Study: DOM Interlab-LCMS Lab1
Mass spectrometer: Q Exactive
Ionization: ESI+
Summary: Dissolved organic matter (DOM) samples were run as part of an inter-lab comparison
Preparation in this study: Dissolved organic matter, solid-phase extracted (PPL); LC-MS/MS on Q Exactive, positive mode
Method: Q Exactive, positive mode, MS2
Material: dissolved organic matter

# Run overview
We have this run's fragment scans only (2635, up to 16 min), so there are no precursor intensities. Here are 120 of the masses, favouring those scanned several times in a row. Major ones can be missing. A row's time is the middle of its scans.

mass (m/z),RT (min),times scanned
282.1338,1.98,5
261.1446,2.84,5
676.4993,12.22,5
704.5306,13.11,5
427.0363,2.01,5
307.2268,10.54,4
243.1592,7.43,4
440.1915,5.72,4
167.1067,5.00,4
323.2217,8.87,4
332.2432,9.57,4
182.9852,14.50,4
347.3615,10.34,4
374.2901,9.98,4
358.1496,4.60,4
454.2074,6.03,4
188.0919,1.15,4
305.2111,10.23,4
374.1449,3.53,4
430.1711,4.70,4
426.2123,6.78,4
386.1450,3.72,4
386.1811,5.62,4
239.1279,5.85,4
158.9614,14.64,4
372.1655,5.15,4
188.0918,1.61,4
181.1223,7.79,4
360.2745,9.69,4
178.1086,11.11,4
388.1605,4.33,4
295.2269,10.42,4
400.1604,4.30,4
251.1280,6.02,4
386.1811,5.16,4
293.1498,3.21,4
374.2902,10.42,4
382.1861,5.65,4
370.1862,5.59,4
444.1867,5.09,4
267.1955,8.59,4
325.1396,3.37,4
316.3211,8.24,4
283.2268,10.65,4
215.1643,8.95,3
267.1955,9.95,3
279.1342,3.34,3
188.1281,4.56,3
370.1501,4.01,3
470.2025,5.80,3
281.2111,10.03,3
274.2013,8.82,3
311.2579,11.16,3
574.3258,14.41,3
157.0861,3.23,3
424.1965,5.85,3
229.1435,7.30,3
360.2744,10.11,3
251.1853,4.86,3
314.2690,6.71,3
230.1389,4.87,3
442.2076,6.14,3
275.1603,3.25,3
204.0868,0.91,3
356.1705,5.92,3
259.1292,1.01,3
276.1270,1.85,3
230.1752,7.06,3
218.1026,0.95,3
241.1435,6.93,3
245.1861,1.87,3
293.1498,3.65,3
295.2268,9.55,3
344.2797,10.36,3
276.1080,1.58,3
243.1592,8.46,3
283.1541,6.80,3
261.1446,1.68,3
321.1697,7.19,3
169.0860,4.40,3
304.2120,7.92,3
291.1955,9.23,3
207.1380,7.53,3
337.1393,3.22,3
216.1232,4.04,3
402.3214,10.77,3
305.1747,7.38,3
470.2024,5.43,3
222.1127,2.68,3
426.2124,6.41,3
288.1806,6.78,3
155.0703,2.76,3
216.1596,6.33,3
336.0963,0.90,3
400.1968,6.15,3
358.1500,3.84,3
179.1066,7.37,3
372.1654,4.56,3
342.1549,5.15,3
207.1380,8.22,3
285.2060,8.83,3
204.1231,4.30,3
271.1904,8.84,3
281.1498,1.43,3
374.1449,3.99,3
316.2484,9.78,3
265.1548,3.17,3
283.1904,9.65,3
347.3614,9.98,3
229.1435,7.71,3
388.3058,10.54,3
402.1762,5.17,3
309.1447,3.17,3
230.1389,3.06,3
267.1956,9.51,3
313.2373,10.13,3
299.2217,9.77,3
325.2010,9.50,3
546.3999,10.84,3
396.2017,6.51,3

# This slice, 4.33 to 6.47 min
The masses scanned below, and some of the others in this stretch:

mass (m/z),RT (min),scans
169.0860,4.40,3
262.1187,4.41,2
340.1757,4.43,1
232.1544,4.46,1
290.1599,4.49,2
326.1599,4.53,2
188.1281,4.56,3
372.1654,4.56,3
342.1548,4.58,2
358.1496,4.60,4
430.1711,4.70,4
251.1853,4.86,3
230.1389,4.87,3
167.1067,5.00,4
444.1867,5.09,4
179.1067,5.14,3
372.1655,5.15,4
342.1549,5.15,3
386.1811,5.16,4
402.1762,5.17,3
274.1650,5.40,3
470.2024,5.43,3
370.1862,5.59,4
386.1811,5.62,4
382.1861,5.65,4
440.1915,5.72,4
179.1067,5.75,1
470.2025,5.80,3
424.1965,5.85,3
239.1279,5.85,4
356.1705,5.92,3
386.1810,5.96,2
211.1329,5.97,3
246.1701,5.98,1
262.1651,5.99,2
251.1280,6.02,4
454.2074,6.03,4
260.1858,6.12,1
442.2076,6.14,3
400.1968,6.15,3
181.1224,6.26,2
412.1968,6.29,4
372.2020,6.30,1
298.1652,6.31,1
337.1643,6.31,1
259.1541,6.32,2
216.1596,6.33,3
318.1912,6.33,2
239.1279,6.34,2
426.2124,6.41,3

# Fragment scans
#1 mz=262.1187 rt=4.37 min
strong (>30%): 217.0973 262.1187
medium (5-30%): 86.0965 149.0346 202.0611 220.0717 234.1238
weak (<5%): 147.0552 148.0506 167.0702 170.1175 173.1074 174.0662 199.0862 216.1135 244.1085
Imazapyr, C13H15N3O3, [M+H]+, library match (level 2). SMILES CC(C)C1(C)N=C(c2ncccc2C(=O)O)NC1=O.
Peaks: 262.1187 C13H16N3O3+ precursor; 244.1085 C13H14N3O2+ loss of H2O; 234.1238 C12H16N3O2+ loss of CO; 220.0717 C10H10N3O3+ loss of C3H6; 217.0973 C12H13N2O2+ loss of CH3NO; 216.1135 C12H14N3O+ loss of CH2O2; 202.0611 C10H8N3O2+ loss of C3H8O; 199.0862 C12H11N2O+ loss of CH5NO2; 174.0662 C9H8N3O+ loss of C4H8O2; 173.1074 C11H13N2+ loss of C2H3NO3; 149.0346 C7H5N2O2+ loss of C6H11NO; 148.0506 C7H6N3O+ loss of C6H10O2; 147.0552 C8H7N2O+ loss of C5H9NO2; 86.0965 C5H12N+ loss of C8H4N2O3

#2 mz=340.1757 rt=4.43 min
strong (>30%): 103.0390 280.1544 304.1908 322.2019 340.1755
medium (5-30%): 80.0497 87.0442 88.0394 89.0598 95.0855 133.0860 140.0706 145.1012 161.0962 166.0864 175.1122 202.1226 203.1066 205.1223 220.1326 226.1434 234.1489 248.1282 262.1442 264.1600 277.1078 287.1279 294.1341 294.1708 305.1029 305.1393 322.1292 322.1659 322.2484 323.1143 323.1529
The ion is C17H26NO6+. Confidence 0.98.
Peaks: 340.1755 C17H26NO6+ precursor; 322.1659 C17H24NO5+ loss of H2O; 305.1393 C17H21O5+ loss of H2O + NH3; 294.1708 C16H24NO4+ loss of CH2O2; 294.1341 C15H20NO5+ loss of C2H6O; 287.1279 C17H19O4+ loss of 2 H2O + NH3; 280.1544 C15H22NO4+ loss of C2H4O2; 277.1078 C15H17O5+; 264.1600 C15H22NO3+ loss of C2H4O3; 262.1442 C15H20NO3+ loss of C2H6O3; 248.1282 C14H18NO3+ loss of C3H8O3; 234.1489 C14H20NO2+ loss of C3H6O4; 226.1434 C12H20NO3+ loss of C5H6O3; 220.1326 C13H18NO2+ loss of C4H8O4; 205.1223 C13H17O2+ loss of C4H9NO4; 203.1066 C13H15O2+ loss of C4H11NO4; 202.1226 C13H16NO+ loss of C4H10O5; 175.1122 C12H15O+ loss of C5H11NO5; 166.0864 C9H12NO2+ loss of C8H14O4; 161.0962 C11H13O+ loss of C6H13NO5; 145.1012 C11H13+ loss of C6H13NO6; 140.0706 C7H10NO2+; 133.0860 C6H13O3+; 103.0390 C4H7O3+; 95.0855 C7H11+; 89.0598 C4H9O2+; 88.0394 C3H6NO2+; 87.0442 C4H7O2+; 80.0497 C5H6N+

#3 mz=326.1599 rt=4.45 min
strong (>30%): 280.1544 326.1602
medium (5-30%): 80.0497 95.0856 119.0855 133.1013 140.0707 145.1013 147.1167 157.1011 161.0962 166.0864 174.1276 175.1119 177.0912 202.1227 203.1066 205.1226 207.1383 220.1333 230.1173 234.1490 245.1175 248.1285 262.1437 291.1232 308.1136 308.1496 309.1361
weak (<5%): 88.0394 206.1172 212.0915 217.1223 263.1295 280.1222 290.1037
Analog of 3-Pyrrolidineacetic acid, 2-carboxy-4-[(1Z,3E,5R)-5-carboxy-1-methyl-1,3-hexadien-1-yl]-, (2S,3S,4S)- (CC(=CC=CC(C)C(=O)O)C1CNC(C(=O)O)C1CC(=O)O); mass difference +14.0157, +CH2. 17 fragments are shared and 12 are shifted. So [M+H]+ of C16H23NO6. Most simply one more CH2 (methylated form or homolog), position undetermined. Treat the relationship as a lead only.
Peaks: 326.1602 C16H24NO6+ precursor; 308.1496 C16H22NO5+ loss of H2O; 280.1544 C15H22NO4+ loss of CH2O2; 262.1437 C15H20NO3+ loss of CH2O2 + H2O; 248.1285 C14H18NO3+ loss of C2H6O3; 245.1175 C15H17O3+; 234.1490 C14H20NO2+ loss of C2H4O4; 230.1173 C14H16NO2+; 220.1333 C13H18NO2+ loss of C3H6O4; 217.1223 C14H17O2+ loss of C2H7NO4; 212.0915 C10H14NO4+ loss of C6H10O2; 207.1383 C13H19O2+ loss of C3H5NO4; 206.1172 C12H16NO2+ loss of C4H8O4; 205.1226 C13H17O2+ loss of C3H7NO4; 203.1066 C13H15O2+ loss of C3H9NO4; 202.1227 C13H16NO+ loss of C3H8O5; 177.0912 C11H13O2+ loss of C5H11NO4; 175.1119 C12H15O+ loss of C4H9NO5; 174.1276 C12H16N+ loss of C4H8O6; 166.0864 C9H12NO2+ loss of C7H12O4; 161.0962 C11H13O+ loss of C5H11NO5; 157.1011 C12H13+ loss of C4H11NO6; 147.1167 C11H15+ loss of C5H9NO6; 145.1013 C11H13+ loss of C5H11NO6; 140.0707 C7H10NO2+ loss of C9H14O4; 133.1013 C10H13+ loss of C6H11NO6; 119.0855 C9H11+; 95.0856 C7H11+; 88.0394 C3H6NO2+; 80.0497 C5H6N+

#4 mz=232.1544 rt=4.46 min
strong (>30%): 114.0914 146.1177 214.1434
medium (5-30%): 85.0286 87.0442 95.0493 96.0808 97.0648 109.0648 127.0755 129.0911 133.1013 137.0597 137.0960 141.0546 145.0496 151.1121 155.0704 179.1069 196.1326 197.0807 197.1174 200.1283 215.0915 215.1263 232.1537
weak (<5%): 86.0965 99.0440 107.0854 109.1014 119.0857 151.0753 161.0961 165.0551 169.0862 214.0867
The ion is C11H22NO4+. Confidence 1.00.
Peaks: 232.1537 C11H22NO4+ precursor; 214.1434 C11H20NO3+ loss of H2O; 200.1283 C10H18NO3+ loss of CH4O; 197.1174 C11H17O3+ loss of H2O + NH3; 196.1326 C11H18NO2+ loss of 2 H2O; 179.1069 C11H15O2+ loss of 2 H2O + NH3; 169.0862 C9H13O3+; 161.0961 C11H13O+; 155.0704 C8H11O3+; 151.1121 C10H15O+; 151.0753 C9H11O2+; 146.1177 C7H16NO2+ loss of C4H6O2; 145.0496 C6H9O4+ loss of C5H13N; 137.0960 C9H13O+; 137.0597 C8H9O2+; 133.1013 C10H13+; 129.0911 C7H13O2+ loss of C4H9NO2; 127.0755 C7H11O2+ loss of C4H11NO2; 119.0857 C9H11+; 114.0914 C6H12NO+ loss of C5H10O3; 109.0648 C7H9O+; 99.0440 C5H7O2+ loss of C6H15NO2; 97.0648 C6H9O+ loss of C5H13NO3; 96.0808 C6H10N+ loss of C5H12O4; 95.0493 C6H7O+; 87.0442 C4H7O2+ loss of C7H15NO2; 86.0965 C5H12N+ loss of C6H10O4; 85.0286 C4H5O2+ loss of C7H17NO2

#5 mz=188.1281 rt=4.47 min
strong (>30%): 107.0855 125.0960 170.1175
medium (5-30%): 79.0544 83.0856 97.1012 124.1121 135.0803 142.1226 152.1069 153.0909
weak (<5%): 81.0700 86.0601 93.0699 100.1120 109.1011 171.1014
Likely formula C9H17NO3 ([M+H]+, ion C9H18NO3+). Confidence 0.98. Likely class: Fatty Acyls.
Ranked candidates for C9H17NO3 [M+H]+: 33% 9-amino-9-oxononanoic acid, NC(=O)CCCCCCCC(=O)O; 7% 8-amino-7-oxononanoic acid, CC(N)C(=O)CCCCCC(=O)O; 5% 8-amino-2-methyl-8-oxooctanoic acid, CC(CCCCCC(N)=O)C(=O)O; 55% other
Peaks: 170.1175 C9H16NO2+ loss of H2O; 153.0909 C9H13O2+ loss of H2O + NH3; 152.1069 C9H14NO+ loss of 2 H2O; 142.1226 C8H16NO+ loss of CH2O2; 135.0803 C9H11O+ loss of 2 H2O + NH3; 125.0960 C8H13O+ loss of CH5NO2; 124.1121 C8H14N+ loss of CH2O2 + H2O; 107.0855 C8H11+; 97.1012 C7H13+ loss of C2H5NO3; 93.0699 C7H9+; 83.0856 C6H11+ loss of C3H7NO3; 79.0544 C6H7+

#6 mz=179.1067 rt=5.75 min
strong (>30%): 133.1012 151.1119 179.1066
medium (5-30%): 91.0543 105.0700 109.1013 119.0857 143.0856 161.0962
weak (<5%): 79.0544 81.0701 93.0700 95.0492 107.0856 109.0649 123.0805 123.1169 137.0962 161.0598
The ion is C11H15O2+. Possibly formed in the source. Confidence 1.00.
Peaks: 179.1066 C11H15O2+ precursor; 161.0962 C11H13O+ loss of H2O; 151.1119 C10H15O+ loss of CO; 143.0856 C11H11+ loss of 2 H2O; 137.0962 C9H13O+ loss of C2H2O; 133.1012 C10H13+ loss of CH2O2; 119.0857 C9H11+ loss of C2H4O2; 109.1013 C8H13+ loss of C3H2O2; 107.0856 C8H11+ loss of C3H4O2; 105.0700 C8H9+ loss of C3H6O2; 93.0700 C7H9+ loss of C4H6O2; 91.0543 C7H7+ loss of C4H8O2

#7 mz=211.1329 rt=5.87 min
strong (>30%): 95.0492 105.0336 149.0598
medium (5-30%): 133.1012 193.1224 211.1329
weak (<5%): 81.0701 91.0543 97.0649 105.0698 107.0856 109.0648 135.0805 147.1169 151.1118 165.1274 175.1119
The ion is C12H19O3+. Confidence 1.00.
Peaks: 211.1329 C12H19O3+ precursor; 193.1224 C12H17O2+ loss of H2O; 151.1118 C10H15O+ loss of C2H4O2; 149.0598 C9H9O2+; 135.0805 C9H11O+ loss of C3H8O2; 133.1012 C10H13+ loss of C2H6O3; 105.0336 C7H5O+; 95.0492 C6H7O+ loss of C6H12O2

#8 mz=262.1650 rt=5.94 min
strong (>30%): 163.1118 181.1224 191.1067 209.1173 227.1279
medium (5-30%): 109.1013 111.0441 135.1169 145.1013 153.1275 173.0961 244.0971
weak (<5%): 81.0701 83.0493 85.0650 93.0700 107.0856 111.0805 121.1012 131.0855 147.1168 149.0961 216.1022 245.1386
Likely formula C12H20O5 ([M+NH4]+, ion C12H24NO5+). Confidence 0.98.
Peaks: 227.1279 C12H19O4+ loss of H2O + NH3; 209.1173 C12H17O3+ loss of 2 H2O + NH3; 191.1067 C12H15O2+; 181.1224 C11H17O2+; 173.0961 C12H13O+; 163.1118 C11H15O+; 153.1275 C10H17O+ loss of C2H7NO4; 147.1168 C11H15+; 145.1013 C11H13+; 135.1169 C10H15+; 111.0805 C7H11O+ loss of C5H13NO4; 111.0441 C6H7O2+; 109.1013 C8H13+ loss of C4H11NO5; 85.0650 C5H9O+ loss of C7H15NO4

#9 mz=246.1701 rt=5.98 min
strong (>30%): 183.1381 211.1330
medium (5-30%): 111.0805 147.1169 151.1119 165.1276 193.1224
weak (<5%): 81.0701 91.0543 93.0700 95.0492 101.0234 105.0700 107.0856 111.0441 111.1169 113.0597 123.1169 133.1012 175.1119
Likely formula C12H20O4 ([M+NH4]+, ion C12H24NO4+). Confidence 0.99.
Peaks: 211.1330 C12H19O3+ loss of H2O + NH3; 193.1224 C12H17O2+ loss of 2 H2O + NH3; 183.1381 C11H19O2+ loss of CH5NO2; 165.1276 C11H17O+; 151.1119 C10H15O+; 147.1169 C11H15+; 111.0805 C7H11O+ loss of C5H13NO3; 107.0856 C8H11+

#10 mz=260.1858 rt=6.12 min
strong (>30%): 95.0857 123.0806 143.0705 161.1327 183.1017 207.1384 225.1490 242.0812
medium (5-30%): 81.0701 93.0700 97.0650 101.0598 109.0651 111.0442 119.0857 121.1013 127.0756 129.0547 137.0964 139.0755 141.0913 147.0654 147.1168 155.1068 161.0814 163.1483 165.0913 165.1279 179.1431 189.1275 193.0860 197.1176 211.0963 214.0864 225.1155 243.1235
Likely formula C13H22O4 ([M+NH4]+, ion C13H26NO4+). Confidence 0.97.
Peaks: 225.1490 C13H21O3+ loss of H2O + NH3; 207.1384 C13H19O2+ loss of 2 H2O + NH3; 197.1176 C11H17O3+; 189.1275 C13H17O+; 183.1017 C10H15O3+; 179.1431 C12H19O+; 165.1279 C11H17O+; 165.0913 C10H13O2+; 163.1483 C12H19+; 161.1327 C12H17+; 161.0814 C7H13O4+ loss of C6H13N; 155.1068 C9H15O2+ loss of C4H11NO2; 147.1168 C11H15+; 147.0654 C6H11O4+ loss of C7H15N; 143.0705 C7H11O3+ loss of C6H15NO; 141.0913 C8H13O2+ loss of C5H13NO2; 139.0755 C8H11O2+; 137.0964 C9H13O+; 129.0547 C6H9O3+ loss of C7H17NO; 127.0756 C7H11O2+ loss of C6H15NO2; 123.0806 C8H11O+; 119.0857 C9H11+; 111.0442 C6H7O2+; 109.0651 C7H9O+; 101.0598 C5H9O2+ loss of C8H17NO2; 97.0650 C6H9O+ loss of C7H17NO3; 95.0857 C7H11+ loss of C6H15NO4; 93.0700 C7H9+; 81.0701 C6H9+ loss of C7H17NO4

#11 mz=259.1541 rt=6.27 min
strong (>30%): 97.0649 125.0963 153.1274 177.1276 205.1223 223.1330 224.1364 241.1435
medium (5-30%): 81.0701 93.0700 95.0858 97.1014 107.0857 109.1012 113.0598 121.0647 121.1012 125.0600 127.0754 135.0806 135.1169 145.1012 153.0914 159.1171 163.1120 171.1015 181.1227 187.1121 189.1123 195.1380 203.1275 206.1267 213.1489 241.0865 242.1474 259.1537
Likely formula C13H22O5 ([M+H]+, ion C13H23O5+). Confidence 0.94.
Peaks: 259.1537 C13H23O5+ precursor; 241.1435 C13H21O4+ loss of H2O; 223.1330 C13H19O3+ loss of 2 H2O; 213.1489 C12H21O3+ loss of CH2O2; 205.1223 C13H17O2+ loss of 3 H2O; 203.1275 C10H19O4+ loss of C3H4O; 195.1380 C12H19O2+ loss of CH2O2 + H2O; 189.1123 C9H17O4+ loss of C4H6O; 187.1121 C13H15O+; 181.1227 C11H17O2+ loss of C2H6O3; 177.1276 C12H17O+; 171.1015 C9H15O3+ loss of C4H8O2; 163.1120 C11H15O+; 159.1171 C12H15+; 153.1274 C10H17O+ loss of C3H6O4; 153.0914 C9H13O2+ loss of C4H10O3; 145.1012 C11H13+; 135.1169 C10H15+ loss of C3H8O5; 135.0806 C9H11O+; 127.0754 C7H11O2+ loss of C6H12O3; 125.0963 C8H13O+ loss of C5H10O4; 125.0600 C7H9O2+ loss of C6H14O3; 121.0647 C8H9O+; 113.0598 C6H9O2+ loss of C7H14O3; 109.1012 C8H13+ loss of C5H10O5; 107.0857 C8H11+ loss of C5H12O5; 97.1014 C7H13+ loss of C6H10O5; 97.0649 C6H9O+ loss of C7H14O4; 95.0858 C7H11+ loss of C6H12O5; 93.0700 C7H9+ loss of C6H14O5; 81.0701 C6H9+ loss of C7H14O5

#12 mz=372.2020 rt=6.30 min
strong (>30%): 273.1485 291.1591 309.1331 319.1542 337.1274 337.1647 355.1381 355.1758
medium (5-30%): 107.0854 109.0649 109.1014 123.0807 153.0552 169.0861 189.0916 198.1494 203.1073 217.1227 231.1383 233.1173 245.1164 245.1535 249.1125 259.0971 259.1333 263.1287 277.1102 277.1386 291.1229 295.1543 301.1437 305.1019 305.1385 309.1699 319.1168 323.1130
Likely formula C18H26O7 ([M+NH4]+, ion C18H30NO7+). Confidence 0.94.
Peaks: 355.1758 C18H27O7+ loss of NH3; 337.1647 C18H25O6+ loss of H2O + NH3; 319.1542 C18H23O5+ loss of 2 H2O + NH3; 309.1699 C17H25O5+ loss of CH5NO2; 309.1331 C16H21O6+; 305.1385 C17H21O5+; 301.1437 C18H21O4+; 295.1543 C16H23O5+ loss of C2H7NO2; 291.1591 C17H23O4+; 291.1229 C16H19O5+; 273.1485 C17H21O3+; 263.1287 C15H19O4+; 259.1333 C16H19O3+; 259.0971 C15H15O4+; 245.1535 C16H21O2+; 231.1383 C15H19O2+; 203.1073 C13H15O2+; 198.1494 C11H20NO2+ loss of C7H10O5; 189.0916 C12H13O2+; 169.0861 C9H13O3+; 153.0552 C8H9O3+; 123.0807 C8H11O+; 109.1014 C8H13+; 109.0649 C7H9O+; 107.0854 C8H11+

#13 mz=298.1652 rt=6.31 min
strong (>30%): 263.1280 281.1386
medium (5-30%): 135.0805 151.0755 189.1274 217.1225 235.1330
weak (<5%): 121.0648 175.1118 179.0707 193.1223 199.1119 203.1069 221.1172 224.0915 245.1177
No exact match. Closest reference: Ambrosic acid, C=C(C(=O)O)C1CC2(C)C(=O)CCC23OC1CC3C ([M+NH4]+ 282.1700), shifted by +15.9949 (+O). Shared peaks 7, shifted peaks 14. Likely C15H20O5, observed as [M+NH4]+. The link is tentative.
Peaks: 281.1386 C15H21O5+ loss of NH3; 263.1280 C15H19O4+ loss of H2O + NH3; 245.1177 C15H17O3+ loss of 2 H2O + NH3; 235.1330 C14H19O3+ loss of CH5NO2; 217.1225 C14H17O2+; 203.1069 C13H15O2+; 199.1119 C14H15O+; 193.1223 C12H17O2+ loss of C3H7NO3; 189.1274 C13H17O+ loss of C2H7NO4; 179.0707 C10H11O3+ loss of C5H13NO2; 175.1118 C12H15O+ loss of C3H9NO4; 135.0805 C9H11O+ loss of C6H13NO4; 121.0648 C8H9O+ loss of C7H15NO4

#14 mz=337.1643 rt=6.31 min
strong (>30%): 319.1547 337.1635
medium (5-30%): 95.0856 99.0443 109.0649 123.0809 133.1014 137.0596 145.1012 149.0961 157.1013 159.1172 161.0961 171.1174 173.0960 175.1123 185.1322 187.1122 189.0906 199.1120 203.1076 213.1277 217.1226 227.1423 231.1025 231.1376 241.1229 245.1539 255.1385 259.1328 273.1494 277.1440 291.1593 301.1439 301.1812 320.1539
Elutes with scan 12, and the two masses fit one molecule, C18H26O7, as [M+NH4]+ there and [M+H-H2O]+ here. So this ion is probably C18H25O6+.
Peaks: 337.1635 C18H25O6+ precursor; 319.1547 C18H23O5+ loss of H2O; 301.1439 C18H21O4+ loss of 2 H2O; 291.1593 C17H23O4+ loss of CH2O2; 277.1440 C16H21O4+ loss of C2H4O2; 273.1494 C17H21O3+ loss of CH2O2 + H2O; 259.1328 C16H19O3+ loss of C2H6O3; 255.1385 C17H19O2+; 245.1539 C16H21O2+ loss of C2H4O4; 241.1229 C16H17O2+; 231.1376 C15H19O2+ loss of C3H6O4; 231.1025 C14H15O3+ loss of C4H10O3; 227.1423 C16H19O+ loss of C2H6O5; 217.1226 C14H17O2+ loss of C4H8O4; 213.1277 C15H17O+ loss of C3H8O5; 203.1076 C13H15O2+ loss of C5H10O4; 199.1120 C14H15O+ loss of C4H10O5; 189.0906 C12H13O2+ loss of C6H12O4; 187.1122 C13H15O+ loss of C5H10O5; 185.1322 C14H17+ loss of C4H8O6; 175.1123 C12H15O+ loss of C6H10O5; 173.0960 C12H13O+ loss of C6H12O5; 171.1174 C13H15+ loss of C5H10O6; 161.0961 C11H13O+ loss of C7H12O5; 159.1172 C12H15+ loss of C6H10O6; 157.1013 C12H13+ loss of C6H12O6; 149.0961 C10H13O+ loss of C8H12O5; 145.1012 C11H13+ loss of C7H12O6; 137.0596 C8H9O2+; 133.1014 C10H13+; 123.0809 C8H11O+; 109.0649 C7H9O+; 99.0443 C5H7O2+; 95.0856 C7H11+

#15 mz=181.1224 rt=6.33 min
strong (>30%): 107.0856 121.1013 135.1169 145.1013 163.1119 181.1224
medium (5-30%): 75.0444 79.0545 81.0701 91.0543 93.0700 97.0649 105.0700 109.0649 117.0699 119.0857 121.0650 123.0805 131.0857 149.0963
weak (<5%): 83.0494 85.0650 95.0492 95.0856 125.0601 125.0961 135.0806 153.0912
The ion is C11H17O2+. Confidence 1.00. Likely class: Benzofurans. Possibly formed in the source.
Peaks: 181.1224 C11H17O2+ precursor; 163.1119 C11H15O+ loss of H2O; 149.0963 C10H13O+ loss of CH4O; 145.1013 C11H13+ loss of 2 H2O; 135.1169 C10H15+ loss of CH2O2; 135.0806 C9H11O+ loss of C2H6O; 131.0857 C10H11+; 125.0961 C8H13O+ loss of C3H4O; 123.0805 C8H11O+ loss of C3H6O; 121.0650 C8H9O+ loss of C3H8O; 119.0857 C9H11+ loss of C2H6O2; 117.0699 C9H9+; 109.0649 C7H9O+ loss of C4H8O; 107.0856 C8H11+ loss of C3H6O2; 105.0700 C8H9+ loss of C3H8O2; 97.0649 C6H9O+ loss of C5H8O; 95.0856 C7H11+ loss of C4H6O2; 93.0700 C7H9+ loss of C4H8O2; 91.0543 C7H7+ loss of C4H10O2; 81.0701 C6H9+ loss of C5H8O2; 79.0545 C6H7+ loss of C5H10O2; 75.0444 C3H7O2+ loss of C8H10

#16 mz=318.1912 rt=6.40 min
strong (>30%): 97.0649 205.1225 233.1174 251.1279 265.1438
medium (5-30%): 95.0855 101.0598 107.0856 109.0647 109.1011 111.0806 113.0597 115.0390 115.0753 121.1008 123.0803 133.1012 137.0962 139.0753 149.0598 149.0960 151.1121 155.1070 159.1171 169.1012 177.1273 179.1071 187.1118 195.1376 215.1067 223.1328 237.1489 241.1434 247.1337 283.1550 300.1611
The ion is C15H28NO6+. Confidence 1.00.
Peaks: 283.1550 C15H23O5+ loss of H2O + NH3; 265.1438 C15H21O4+ loss of 2 H2O + NH3; 251.1279 C14H19O4+; 247.1337 C15H19O3+; 241.1434 C13H21O4+ loss of C2H7NO2; 237.1489 C14H21O3+; 233.1174 C14H17O3+; 223.1328 C13H19O3+; 215.1067 C14H15O2+; 205.1225 C13H17O2+; 195.1376 C12H19O2+ loss of C3H9NO4; 187.1118 C13H15O+; 177.1273 C12H17O+; 169.1012 C13H13+; 159.1171 C12H15+; 155.1070 C9H15O2+ loss of C6H13NO4; 151.1121 C10H15O+ loss of C5H13NO5; 149.0960 C10H13O+; 149.0598 C9H9O2+; 139.0753 C8H11O2+ loss of C7H17NO4; 137.0962 C9H13O+ loss of C6H15NO5; 133.1012 C10H13+; 123.0803 C8H11O+ loss of C7H17NO5; 115.0753 C6H11O2+; 115.0390 C5H7O3+; 113.0597 C6H9O2+; 111.0806 C7H11O+; 109.1011 C8H13+; 109.0647 C7H9O+; 107.0856 C8H11+; 101.0598 C5H9O2+; 97.0649 C6H9O+; 95.0855 C7H11+

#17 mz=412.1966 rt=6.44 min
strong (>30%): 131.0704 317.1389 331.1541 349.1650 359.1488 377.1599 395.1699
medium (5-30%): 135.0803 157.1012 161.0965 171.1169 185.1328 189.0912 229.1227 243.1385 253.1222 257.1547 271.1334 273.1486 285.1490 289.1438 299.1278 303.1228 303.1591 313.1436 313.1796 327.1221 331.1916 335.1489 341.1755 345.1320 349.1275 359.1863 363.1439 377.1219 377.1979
Likely formula C20H26O8 ([M+NH4]+, ion C20H30NO8+). Confidence 0.96.
Peaks: 395.1699 C20H27O8+ loss of NH3; 377.1599 C20H25O7+ loss of H2O + NH3; 363.1439 C19H23O7+; 359.1488 C20H23O6+ loss of 2 H2O + NH3; 349.1650 C19H25O6+ loss of CH5NO2; 349.1275 C18H21O7+; 335.1489 C18H23O6+ loss of C2H7NO2; 331.1541 C19H23O5+; 327.1221 C19H19O5+; 317.1389 C18H21O5+; 313.1436 C19H21O4+; 303.1591 C18H23O4+ loss of C2H7NO4; 303.1228 C17H19O5+; 299.1278 C18H19O4+; 289.1438 C17H21O4+ loss of C3H9NO4; 285.1490 C18H21O3+; 273.1486 C17H21O3+ loss of C3H9NO5; 271.1334 C17H19O3+; 257.1547 C17H21O2+ loss of C3H9NO6; 253.1222 C17H17O2+; 243.1385 C16H19O2+ loss of C4H11NO6; 229.1227 C15H17O2+ loss of C5H13NO6; 189.0912 C12H13O2+; 185.1328 C14H17+; 171.1169 C13H15+; 161.0965 C11H13O+; 157.1012 C12H13+; 135.0803 C9H11O+; 131.0704 C6H11O3+

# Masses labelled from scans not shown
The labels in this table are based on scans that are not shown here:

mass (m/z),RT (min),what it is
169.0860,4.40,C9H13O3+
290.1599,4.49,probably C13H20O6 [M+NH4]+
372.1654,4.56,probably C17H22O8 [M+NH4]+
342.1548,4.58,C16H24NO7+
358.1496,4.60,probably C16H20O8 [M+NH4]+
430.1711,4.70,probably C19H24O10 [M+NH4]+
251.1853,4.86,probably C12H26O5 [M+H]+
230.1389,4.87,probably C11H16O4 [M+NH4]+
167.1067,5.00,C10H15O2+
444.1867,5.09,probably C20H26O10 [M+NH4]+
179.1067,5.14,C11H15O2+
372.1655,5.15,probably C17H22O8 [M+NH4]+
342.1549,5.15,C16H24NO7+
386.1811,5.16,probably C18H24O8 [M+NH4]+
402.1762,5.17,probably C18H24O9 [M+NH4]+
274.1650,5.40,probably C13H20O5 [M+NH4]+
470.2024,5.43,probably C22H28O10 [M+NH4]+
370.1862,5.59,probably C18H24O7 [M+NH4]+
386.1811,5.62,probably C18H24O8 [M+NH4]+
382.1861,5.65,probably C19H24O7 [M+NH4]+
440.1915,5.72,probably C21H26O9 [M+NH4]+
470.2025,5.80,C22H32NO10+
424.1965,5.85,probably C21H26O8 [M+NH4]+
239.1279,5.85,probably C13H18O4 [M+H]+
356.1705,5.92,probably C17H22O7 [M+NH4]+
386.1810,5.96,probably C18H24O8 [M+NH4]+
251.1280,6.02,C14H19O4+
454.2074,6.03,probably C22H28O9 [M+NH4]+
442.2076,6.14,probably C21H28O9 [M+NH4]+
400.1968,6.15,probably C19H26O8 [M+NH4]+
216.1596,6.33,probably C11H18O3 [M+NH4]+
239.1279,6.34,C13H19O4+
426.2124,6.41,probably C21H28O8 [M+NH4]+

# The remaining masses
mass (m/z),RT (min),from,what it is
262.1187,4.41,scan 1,"putatively Imazapyr, C13H15N3O3 [M+H]+"
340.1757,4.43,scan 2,C17H26NO6+
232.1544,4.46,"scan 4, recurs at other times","C11H22NO4+ (perhaps background, or a peak's tail)"
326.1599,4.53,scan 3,probably C16H23NO6 [M+H]+
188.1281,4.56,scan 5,probably C9H17NO3 [M+H]+
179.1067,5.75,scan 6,C11H15O2+
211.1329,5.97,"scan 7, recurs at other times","C12H19O3+ (perhaps background, or a peak's tail)"
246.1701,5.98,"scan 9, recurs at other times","probably C12H20O4 [M+NH4]+ (perhaps background, or a peak's tail)"
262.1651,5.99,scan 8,probably C12H20O5 [M+NH4]+
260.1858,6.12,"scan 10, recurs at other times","probably C13H22O4 [M+NH4]+ (perhaps background, or a peak's tail)"
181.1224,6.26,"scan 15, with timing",probably [M+H-H2O]+ of the molecule that gives 216.1596 (C11H18O3)
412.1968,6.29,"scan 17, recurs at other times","probably C20H26O8 [M+NH4]+ (perhaps background, or a peak's tail)"
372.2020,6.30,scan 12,probably C18H26O7 [M+NH4]+
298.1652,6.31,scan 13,probably C15H20O5 [M+NH4]+
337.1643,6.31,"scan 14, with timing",probably [M+H-H2O]+ of the molecule that gives 372.2020 (C18H26O7)
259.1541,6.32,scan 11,probably C13H22O5 [M+H]+
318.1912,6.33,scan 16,C15H28NO6+

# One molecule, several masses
- At 6.30 min, 2 masses probably come from one molecule, C18H26O7: 372.2020 [M+NH4]+ and 337.1643 [M+H-H2O]+.
- At 6.33 min, 2 masses probably come from one molecule, C11H18O3: 216.1596 [M+NH4]+ and 181.1224 [M+H-H2O]+.